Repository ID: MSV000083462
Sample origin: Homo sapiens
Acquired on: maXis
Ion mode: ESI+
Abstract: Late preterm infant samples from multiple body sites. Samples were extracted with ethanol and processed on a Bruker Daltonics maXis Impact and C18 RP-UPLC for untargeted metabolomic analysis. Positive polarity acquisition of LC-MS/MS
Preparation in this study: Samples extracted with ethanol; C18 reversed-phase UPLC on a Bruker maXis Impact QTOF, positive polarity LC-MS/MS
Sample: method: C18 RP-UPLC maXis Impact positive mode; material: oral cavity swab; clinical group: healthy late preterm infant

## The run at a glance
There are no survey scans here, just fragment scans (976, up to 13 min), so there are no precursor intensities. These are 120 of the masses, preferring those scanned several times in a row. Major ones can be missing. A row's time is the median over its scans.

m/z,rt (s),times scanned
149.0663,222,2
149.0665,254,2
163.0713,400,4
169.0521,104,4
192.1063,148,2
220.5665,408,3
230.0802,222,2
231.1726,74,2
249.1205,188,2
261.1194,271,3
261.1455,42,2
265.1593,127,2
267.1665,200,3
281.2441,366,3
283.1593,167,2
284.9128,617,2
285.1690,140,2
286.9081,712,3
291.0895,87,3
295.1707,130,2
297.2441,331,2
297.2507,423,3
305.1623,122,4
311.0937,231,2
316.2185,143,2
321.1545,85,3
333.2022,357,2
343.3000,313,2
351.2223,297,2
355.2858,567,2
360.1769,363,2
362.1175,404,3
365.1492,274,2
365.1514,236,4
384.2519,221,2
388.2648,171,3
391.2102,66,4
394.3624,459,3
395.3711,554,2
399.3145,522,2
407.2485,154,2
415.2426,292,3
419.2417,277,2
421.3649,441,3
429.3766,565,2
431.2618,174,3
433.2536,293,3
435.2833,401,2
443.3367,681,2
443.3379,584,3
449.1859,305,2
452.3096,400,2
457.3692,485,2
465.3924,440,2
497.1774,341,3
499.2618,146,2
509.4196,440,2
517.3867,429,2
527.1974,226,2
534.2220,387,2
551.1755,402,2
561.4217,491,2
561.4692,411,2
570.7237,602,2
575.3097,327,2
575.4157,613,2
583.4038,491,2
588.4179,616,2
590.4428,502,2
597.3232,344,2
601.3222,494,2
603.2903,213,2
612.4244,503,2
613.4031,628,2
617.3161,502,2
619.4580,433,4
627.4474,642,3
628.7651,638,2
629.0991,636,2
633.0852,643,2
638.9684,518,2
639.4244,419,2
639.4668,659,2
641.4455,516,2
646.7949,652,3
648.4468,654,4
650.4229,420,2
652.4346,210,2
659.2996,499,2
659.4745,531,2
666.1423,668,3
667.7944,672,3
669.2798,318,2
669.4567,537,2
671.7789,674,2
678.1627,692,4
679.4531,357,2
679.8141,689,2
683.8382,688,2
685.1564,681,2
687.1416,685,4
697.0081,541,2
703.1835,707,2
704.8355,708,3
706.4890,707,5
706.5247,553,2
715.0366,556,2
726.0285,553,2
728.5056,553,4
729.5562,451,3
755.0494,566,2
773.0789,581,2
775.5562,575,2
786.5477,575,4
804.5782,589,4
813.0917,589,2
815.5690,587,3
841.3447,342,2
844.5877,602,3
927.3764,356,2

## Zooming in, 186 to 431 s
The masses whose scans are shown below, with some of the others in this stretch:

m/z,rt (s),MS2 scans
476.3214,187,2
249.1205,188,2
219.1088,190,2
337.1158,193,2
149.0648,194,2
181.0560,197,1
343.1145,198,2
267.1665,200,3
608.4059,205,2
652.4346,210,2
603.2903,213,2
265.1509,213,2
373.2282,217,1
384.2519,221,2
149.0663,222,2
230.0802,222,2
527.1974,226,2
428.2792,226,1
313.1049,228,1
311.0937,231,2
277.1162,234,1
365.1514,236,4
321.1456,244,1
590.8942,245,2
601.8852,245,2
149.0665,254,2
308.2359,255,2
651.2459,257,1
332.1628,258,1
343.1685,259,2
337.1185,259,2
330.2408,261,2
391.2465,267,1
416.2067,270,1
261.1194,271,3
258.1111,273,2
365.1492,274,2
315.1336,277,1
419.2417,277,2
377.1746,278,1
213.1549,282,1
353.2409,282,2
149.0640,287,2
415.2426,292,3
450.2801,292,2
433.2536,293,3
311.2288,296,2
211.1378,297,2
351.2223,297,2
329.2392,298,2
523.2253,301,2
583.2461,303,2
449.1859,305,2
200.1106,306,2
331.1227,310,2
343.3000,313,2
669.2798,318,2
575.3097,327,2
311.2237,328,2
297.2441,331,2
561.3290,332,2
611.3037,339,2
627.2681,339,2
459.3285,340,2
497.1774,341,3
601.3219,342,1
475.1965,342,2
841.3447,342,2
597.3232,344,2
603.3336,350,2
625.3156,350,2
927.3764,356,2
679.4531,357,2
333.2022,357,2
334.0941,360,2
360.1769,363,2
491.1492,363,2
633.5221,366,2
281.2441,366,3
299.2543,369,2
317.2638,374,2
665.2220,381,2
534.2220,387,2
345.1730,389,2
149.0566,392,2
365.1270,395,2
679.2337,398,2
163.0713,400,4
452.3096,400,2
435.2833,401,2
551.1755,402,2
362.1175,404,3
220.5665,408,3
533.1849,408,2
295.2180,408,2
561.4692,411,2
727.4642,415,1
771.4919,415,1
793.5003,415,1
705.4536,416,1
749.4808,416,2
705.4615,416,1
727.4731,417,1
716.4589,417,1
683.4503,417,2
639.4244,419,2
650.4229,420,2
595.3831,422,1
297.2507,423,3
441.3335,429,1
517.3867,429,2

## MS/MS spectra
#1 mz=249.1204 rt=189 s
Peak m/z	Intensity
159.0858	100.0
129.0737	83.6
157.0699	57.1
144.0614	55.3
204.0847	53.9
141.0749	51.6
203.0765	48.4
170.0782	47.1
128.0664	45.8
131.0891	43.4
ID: Unassigned.

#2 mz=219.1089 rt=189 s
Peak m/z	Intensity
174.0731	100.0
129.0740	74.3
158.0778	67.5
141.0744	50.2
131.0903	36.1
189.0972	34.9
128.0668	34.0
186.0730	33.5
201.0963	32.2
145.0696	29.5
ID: Mass differences fit CH2O to 189.0972.

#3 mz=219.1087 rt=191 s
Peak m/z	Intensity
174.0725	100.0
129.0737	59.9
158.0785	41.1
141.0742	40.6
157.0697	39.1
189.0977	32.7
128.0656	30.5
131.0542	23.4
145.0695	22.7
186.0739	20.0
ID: Mass differences fit CH2O to 189.0977.

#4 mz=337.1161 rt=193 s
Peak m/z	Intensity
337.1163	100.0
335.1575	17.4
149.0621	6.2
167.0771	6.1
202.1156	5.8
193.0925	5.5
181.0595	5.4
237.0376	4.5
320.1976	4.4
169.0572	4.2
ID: Ion formula probably C16H23ClNaO4+. Another ion of the same compound would help confirm this.

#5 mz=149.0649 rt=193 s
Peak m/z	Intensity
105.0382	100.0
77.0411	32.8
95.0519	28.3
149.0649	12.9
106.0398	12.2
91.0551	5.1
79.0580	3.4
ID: Candidate ion formulas, none certain: C6H13O2S+ 0.13.

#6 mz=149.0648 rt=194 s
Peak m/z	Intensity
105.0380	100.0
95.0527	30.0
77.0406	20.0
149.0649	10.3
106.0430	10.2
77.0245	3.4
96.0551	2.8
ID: Candidate ion formulas, none certain: C6H13O2S+ 0.14.

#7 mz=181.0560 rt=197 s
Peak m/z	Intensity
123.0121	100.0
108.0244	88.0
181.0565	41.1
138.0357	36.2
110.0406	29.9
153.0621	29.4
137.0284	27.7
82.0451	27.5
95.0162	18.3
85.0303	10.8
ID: Probably not a sample metabolite as such: calcium adduct ion, CaC8H13O2+. Confidence 0.55.

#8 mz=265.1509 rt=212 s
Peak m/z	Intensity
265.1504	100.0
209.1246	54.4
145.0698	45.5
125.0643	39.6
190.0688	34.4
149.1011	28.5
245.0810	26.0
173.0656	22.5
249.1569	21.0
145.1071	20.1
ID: Not annotated.

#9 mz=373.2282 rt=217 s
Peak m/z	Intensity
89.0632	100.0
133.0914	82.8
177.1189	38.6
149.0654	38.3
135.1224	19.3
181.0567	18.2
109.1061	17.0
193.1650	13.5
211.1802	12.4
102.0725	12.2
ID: Mass differences fit C6H12O6 to 193.1650.

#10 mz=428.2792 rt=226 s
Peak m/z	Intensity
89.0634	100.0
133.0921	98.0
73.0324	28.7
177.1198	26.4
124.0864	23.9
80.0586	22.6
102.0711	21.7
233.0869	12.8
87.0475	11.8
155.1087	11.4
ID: Small ions: 155.1087 C9H15O2+.

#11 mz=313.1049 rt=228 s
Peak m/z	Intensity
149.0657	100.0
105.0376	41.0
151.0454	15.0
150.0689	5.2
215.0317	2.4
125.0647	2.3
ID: Ion formula probably C18H17O5+. This scan alone may not settle the call. Some main peaks are unassigned, so the spectrum may be mixed.

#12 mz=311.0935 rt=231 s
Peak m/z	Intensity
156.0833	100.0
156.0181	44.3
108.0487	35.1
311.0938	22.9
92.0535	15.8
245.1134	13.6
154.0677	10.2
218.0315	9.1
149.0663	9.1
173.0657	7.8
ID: No annotation.

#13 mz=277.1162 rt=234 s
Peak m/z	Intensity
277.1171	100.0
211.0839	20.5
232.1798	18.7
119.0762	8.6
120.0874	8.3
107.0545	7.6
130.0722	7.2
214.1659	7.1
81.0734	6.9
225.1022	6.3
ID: Unknown.

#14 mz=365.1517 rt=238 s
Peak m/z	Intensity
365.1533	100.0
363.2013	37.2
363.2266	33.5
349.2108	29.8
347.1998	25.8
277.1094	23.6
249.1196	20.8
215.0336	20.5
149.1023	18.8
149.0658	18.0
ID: No confident match or formula.

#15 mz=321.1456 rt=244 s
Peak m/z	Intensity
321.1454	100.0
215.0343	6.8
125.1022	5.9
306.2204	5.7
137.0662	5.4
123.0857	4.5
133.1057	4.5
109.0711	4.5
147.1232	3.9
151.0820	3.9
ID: Ion formula probably C16H26KO4+. Another ion of the same compound would help confirm this.

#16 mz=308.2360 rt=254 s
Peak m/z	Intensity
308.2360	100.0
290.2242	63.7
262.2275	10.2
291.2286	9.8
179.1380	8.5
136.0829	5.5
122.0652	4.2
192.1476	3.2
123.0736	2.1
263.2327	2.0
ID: Candidate ion formulas, none certain: C17H30N3O2+ 0.30. Mass differences fit H2O to 290.2242.

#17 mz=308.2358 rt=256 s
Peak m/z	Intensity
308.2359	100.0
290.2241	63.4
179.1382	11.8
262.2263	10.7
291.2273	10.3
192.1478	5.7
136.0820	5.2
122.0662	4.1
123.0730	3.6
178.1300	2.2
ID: Candidate ion formulas, none certain: C17H30N3O2+ 0.27. Mass differences fit H2O to 290.2241.

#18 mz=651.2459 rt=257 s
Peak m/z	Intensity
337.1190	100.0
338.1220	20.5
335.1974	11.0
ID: Ion formula probably C34H36N4NaO8+. Confidence 0.64.

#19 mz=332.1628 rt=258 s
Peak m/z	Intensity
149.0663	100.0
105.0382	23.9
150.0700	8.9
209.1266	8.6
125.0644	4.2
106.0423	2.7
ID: Ion formula probably C16H27ClNO4+. This scan alone may not settle the call. Some main peaks are unassigned, so the spectrum may be mixed.

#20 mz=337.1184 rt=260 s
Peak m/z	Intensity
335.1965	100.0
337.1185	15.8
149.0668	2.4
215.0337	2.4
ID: Ion formula probably C16H23ClNaO4+. Another ion of the same compound would help confirm this. Some main peaks are unassigned, so the spectrum may be mixed.

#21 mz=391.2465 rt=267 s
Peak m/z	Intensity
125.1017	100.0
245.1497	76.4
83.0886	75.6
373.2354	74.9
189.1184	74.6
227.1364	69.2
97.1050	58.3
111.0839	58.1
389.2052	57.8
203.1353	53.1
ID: Ion formula probably C21H36NaO5+. Another ion of the same compound would help confirm this. Some main peaks are unassigned, so the spectrum may be mixed.

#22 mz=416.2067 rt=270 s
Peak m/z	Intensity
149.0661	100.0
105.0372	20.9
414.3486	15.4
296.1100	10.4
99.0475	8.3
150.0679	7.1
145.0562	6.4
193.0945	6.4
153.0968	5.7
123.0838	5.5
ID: Ion formula probably C23H30NO6+. Another ion of the same compound would help confirm this. Some main peaks are unassigned, so the spectrum may be mixed.

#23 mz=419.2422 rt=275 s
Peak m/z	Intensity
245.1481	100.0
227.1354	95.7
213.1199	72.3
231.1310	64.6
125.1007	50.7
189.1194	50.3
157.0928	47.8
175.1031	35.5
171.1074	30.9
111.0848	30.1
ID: Not annotated.

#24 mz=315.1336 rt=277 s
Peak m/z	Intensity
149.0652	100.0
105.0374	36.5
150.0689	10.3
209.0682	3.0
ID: Ion formula probably C17H19N2O4+. This scan alone may not settle the call. Some main peaks are unassigned, so the spectrum may be mixed.

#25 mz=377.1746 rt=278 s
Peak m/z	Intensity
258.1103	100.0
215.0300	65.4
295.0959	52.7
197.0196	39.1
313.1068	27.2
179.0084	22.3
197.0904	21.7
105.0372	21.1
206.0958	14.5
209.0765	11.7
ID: Candidate ion formulas, none certain: C16H29N2O6S+ 0.13.

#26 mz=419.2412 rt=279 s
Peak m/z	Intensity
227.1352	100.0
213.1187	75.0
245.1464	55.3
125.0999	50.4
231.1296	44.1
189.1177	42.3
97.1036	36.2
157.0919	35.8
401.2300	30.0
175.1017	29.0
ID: Mass differences fit H2O to 401.2300.

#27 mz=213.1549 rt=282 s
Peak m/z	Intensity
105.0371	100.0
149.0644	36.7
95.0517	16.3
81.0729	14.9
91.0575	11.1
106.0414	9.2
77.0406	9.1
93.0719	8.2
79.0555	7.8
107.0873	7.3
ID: Unassigned.

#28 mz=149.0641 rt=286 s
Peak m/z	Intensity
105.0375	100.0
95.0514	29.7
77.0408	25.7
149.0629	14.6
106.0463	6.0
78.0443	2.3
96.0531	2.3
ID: Candidate ion formulas, none certain: C6H13O2S+ 0.26.

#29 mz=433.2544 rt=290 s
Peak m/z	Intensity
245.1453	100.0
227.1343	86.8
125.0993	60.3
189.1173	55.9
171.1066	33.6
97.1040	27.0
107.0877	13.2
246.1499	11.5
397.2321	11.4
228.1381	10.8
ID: Mass differences fit 2 H2O to 397.2321.

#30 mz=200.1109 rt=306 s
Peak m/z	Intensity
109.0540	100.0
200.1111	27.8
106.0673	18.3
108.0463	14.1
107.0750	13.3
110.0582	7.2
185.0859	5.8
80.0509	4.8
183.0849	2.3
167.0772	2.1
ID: Best formula C10H17NOS as [M+H]+; not identified further.
Peak formulas, by exact mass: m/z 200.1111 C10H18NOS+ (precursor); m/z 106.0673 C4H12NS+ (loss of C6H6O); m/z 80.0509 C5H6N+

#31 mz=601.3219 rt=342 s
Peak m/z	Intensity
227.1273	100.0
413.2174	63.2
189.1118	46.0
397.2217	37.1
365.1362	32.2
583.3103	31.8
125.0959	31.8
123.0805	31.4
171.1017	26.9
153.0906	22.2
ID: C30H49O12+; most likely C30H48O12 as [M+H]+. No structure assigned. Confidence 0.90.
Peak formulas, by exact mass: m/z 583.3103 C30H47O11+ (loss of H2O); m/z 413.2174 C21H33O8+; m/z 397.2217 C21H33O7+; m/z 227.1273 C12H19O4+; m/z 189.1118 C9H17O4+; m/z 171.1017 C9H15O3+; m/z 153.0906 C9H13O2+; m/z 125.0959 C8H13O+; m/z 123.0805 C8H11O+

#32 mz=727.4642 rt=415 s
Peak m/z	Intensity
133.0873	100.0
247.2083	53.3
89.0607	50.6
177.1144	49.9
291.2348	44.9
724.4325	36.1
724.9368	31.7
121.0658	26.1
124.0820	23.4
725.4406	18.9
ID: Candidate ion formulas, none certain: C39H67O12+ 0.25. Small ions: 89.0607 C4H9O2+.

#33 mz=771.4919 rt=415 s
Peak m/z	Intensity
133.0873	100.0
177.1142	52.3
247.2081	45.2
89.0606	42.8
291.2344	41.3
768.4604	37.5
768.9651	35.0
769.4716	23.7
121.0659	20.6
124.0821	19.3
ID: Small ions: 89.0606 C4H9O2+.

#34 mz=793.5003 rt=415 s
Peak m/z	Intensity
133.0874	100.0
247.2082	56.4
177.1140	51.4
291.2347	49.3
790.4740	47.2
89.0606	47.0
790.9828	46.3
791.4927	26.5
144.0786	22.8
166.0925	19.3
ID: Small ions: 89.0606 C4H9O2+.

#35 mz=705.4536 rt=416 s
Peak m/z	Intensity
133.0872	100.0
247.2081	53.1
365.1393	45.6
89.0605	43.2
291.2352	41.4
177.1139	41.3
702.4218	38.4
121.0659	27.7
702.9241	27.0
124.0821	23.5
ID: Small ions: 89.0605 C4H9O2+.

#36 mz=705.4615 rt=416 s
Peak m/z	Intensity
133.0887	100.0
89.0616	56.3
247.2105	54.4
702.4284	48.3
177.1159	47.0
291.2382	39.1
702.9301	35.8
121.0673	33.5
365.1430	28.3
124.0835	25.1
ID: Small ions: 89.0616 C4H9O2+.

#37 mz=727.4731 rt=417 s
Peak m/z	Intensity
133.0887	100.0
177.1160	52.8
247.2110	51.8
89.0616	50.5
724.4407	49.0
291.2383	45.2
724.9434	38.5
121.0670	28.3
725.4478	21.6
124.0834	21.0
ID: Small ions: 89.0616 C4H9O2+.

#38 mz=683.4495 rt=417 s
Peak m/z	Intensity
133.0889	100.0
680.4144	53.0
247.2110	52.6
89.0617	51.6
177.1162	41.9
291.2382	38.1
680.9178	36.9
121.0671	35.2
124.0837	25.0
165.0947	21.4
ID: Small ions: 89.0617 C4H9O2+.

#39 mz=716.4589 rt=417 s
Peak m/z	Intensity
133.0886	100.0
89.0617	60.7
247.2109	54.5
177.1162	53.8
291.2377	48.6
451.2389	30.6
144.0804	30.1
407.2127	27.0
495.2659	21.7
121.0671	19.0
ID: Small ions: 89.0617 C4H9O2+.

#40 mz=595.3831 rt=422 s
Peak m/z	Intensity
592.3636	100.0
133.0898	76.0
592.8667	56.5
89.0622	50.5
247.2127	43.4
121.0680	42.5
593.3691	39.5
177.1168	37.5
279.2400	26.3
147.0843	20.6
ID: Ion formula probably C31H56NaO9+. This scan alone may not settle the call.

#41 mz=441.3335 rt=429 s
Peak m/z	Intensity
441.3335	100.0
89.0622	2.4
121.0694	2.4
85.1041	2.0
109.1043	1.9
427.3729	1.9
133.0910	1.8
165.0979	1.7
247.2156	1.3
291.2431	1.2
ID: Ion formula probably C24H45N2O5+. This scan alone may not settle the call.

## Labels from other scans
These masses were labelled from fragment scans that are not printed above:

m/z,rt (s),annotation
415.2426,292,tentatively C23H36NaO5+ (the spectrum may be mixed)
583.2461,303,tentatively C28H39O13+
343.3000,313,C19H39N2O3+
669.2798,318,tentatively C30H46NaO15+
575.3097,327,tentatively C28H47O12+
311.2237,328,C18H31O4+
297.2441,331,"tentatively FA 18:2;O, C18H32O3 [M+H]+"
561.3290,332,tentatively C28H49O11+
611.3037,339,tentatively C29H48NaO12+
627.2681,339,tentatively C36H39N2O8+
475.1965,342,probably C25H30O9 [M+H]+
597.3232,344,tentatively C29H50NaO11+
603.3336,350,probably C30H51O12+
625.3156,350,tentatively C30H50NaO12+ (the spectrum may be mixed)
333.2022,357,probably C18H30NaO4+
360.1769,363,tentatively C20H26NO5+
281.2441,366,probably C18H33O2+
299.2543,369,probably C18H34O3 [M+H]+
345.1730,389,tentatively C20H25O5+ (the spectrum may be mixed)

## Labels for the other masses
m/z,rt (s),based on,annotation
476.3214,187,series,"probably a PEG-type polymer or detergent, in a series with steps of C2H4O"
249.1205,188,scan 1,unknown
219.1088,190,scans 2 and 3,unknown
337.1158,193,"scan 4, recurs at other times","tentatively C16H23ClNaO4+ (perhaps background, or a peak's tail)"
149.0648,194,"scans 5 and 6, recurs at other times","unknown (perhaps background, or a peak's tail)"
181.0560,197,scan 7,probably a calcium adduct ion
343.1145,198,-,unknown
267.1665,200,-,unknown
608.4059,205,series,"probably a PEG-type polymer or detergent, in a series with steps of C2H4O"
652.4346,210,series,"probably a PEG-type polymer or detergent, in a series with steps of C2H4O"
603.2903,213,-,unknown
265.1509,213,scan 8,unknown
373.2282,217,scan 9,unknown
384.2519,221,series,"probably a PEG-type polymer or detergent, in a series with steps of C2H4O"
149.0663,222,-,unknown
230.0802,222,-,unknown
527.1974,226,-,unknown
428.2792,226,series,"probably a PEG-type polymer or detergent, in a series with steps of C2H4O"
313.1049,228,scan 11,tentatively C18H17O5+ (the spectrum may be mixed)
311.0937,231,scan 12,unknown
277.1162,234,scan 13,unknown
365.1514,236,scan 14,unknown
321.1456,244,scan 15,tentatively C16H26KO4+
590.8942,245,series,"probably a PEG-type polymer or detergent, in a series with steps of C2H4O"
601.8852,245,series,"probably a PEG-type polymer or detergent, in a series with steps of C2H4O"
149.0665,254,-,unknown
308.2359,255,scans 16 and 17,unknown
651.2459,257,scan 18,tentatively C34H36N4NaO8+
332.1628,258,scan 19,tentatively C16H27ClNO4+ (the spectrum may be mixed)
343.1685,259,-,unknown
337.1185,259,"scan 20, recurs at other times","tentatively C16H23ClNaO4+ (the spectrum may be mixed) (perhaps background, or a peak's tail)"
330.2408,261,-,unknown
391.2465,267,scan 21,tentatively C21H36NaO5+ (the spectrum may be mixed)
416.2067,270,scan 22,tentatively C23H30NO6+ (the spectrum may be mixed)
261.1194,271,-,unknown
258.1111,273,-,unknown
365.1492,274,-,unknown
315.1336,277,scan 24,tentatively C17H19N2O4+ (the spectrum may be mixed)
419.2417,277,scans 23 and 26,unknown
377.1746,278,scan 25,unknown
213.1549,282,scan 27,unknown
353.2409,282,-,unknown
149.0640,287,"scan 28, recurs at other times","unknown (perhaps background, or a peak's tail)"
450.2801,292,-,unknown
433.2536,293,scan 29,unknown
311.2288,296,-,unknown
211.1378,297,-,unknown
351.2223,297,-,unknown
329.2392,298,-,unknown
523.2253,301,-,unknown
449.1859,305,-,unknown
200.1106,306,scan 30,probably C10H17NOS [M+H]+
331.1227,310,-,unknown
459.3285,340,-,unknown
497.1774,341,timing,probably [M+Na]+ of the molecule that gives 475.1965 (C25H30O9)
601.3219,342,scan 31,probably C30H48O12 [M+H]+
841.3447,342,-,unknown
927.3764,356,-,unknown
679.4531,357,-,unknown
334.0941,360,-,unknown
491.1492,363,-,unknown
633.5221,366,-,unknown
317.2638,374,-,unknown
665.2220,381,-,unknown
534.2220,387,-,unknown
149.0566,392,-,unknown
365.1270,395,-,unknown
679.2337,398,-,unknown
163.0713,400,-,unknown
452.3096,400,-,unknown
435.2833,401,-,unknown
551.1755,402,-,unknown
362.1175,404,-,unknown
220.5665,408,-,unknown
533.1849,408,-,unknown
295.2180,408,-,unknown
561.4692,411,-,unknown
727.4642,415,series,"probably a PEG-type polymer or detergent, in a series with steps of C2H4O"
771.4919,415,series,"probably a PEG-type polymer or detergent, in a series with steps of C2H4O"
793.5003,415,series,"probably a PEG-type polymer or detergent, in a series with steps of C2H4O"
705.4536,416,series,"probably a PEG-type polymer or detergent, in a series with steps of C2H4O"
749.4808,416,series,"probably a PEG-type polymer or detergent, in a series with steps of C2H4O"
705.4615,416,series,"probably a PEG-type polymer or detergent, in a series with steps of C2H4O"
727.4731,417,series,"probably a PEG-type polymer or detergent, in a series with steps of C2H4O"
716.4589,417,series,"probably a PEG-type polymer or detergent, in a series with steps of C2H4O"
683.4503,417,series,"probably a PEG-type polymer or detergent, in a series with steps of C2H4O"
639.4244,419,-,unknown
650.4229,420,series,"probably a PEG-type polymer or detergent, in a series with steps of C2H4O"
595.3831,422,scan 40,tentatively C31H56NaO9+
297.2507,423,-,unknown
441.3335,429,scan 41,tentatively C24H45N2O5+
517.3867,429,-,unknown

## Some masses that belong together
- At 342 s, 2 masses probably come from one molecule, C25H30O9: 475.1965 [M+H]+ and 497.1774 [M+Na]+.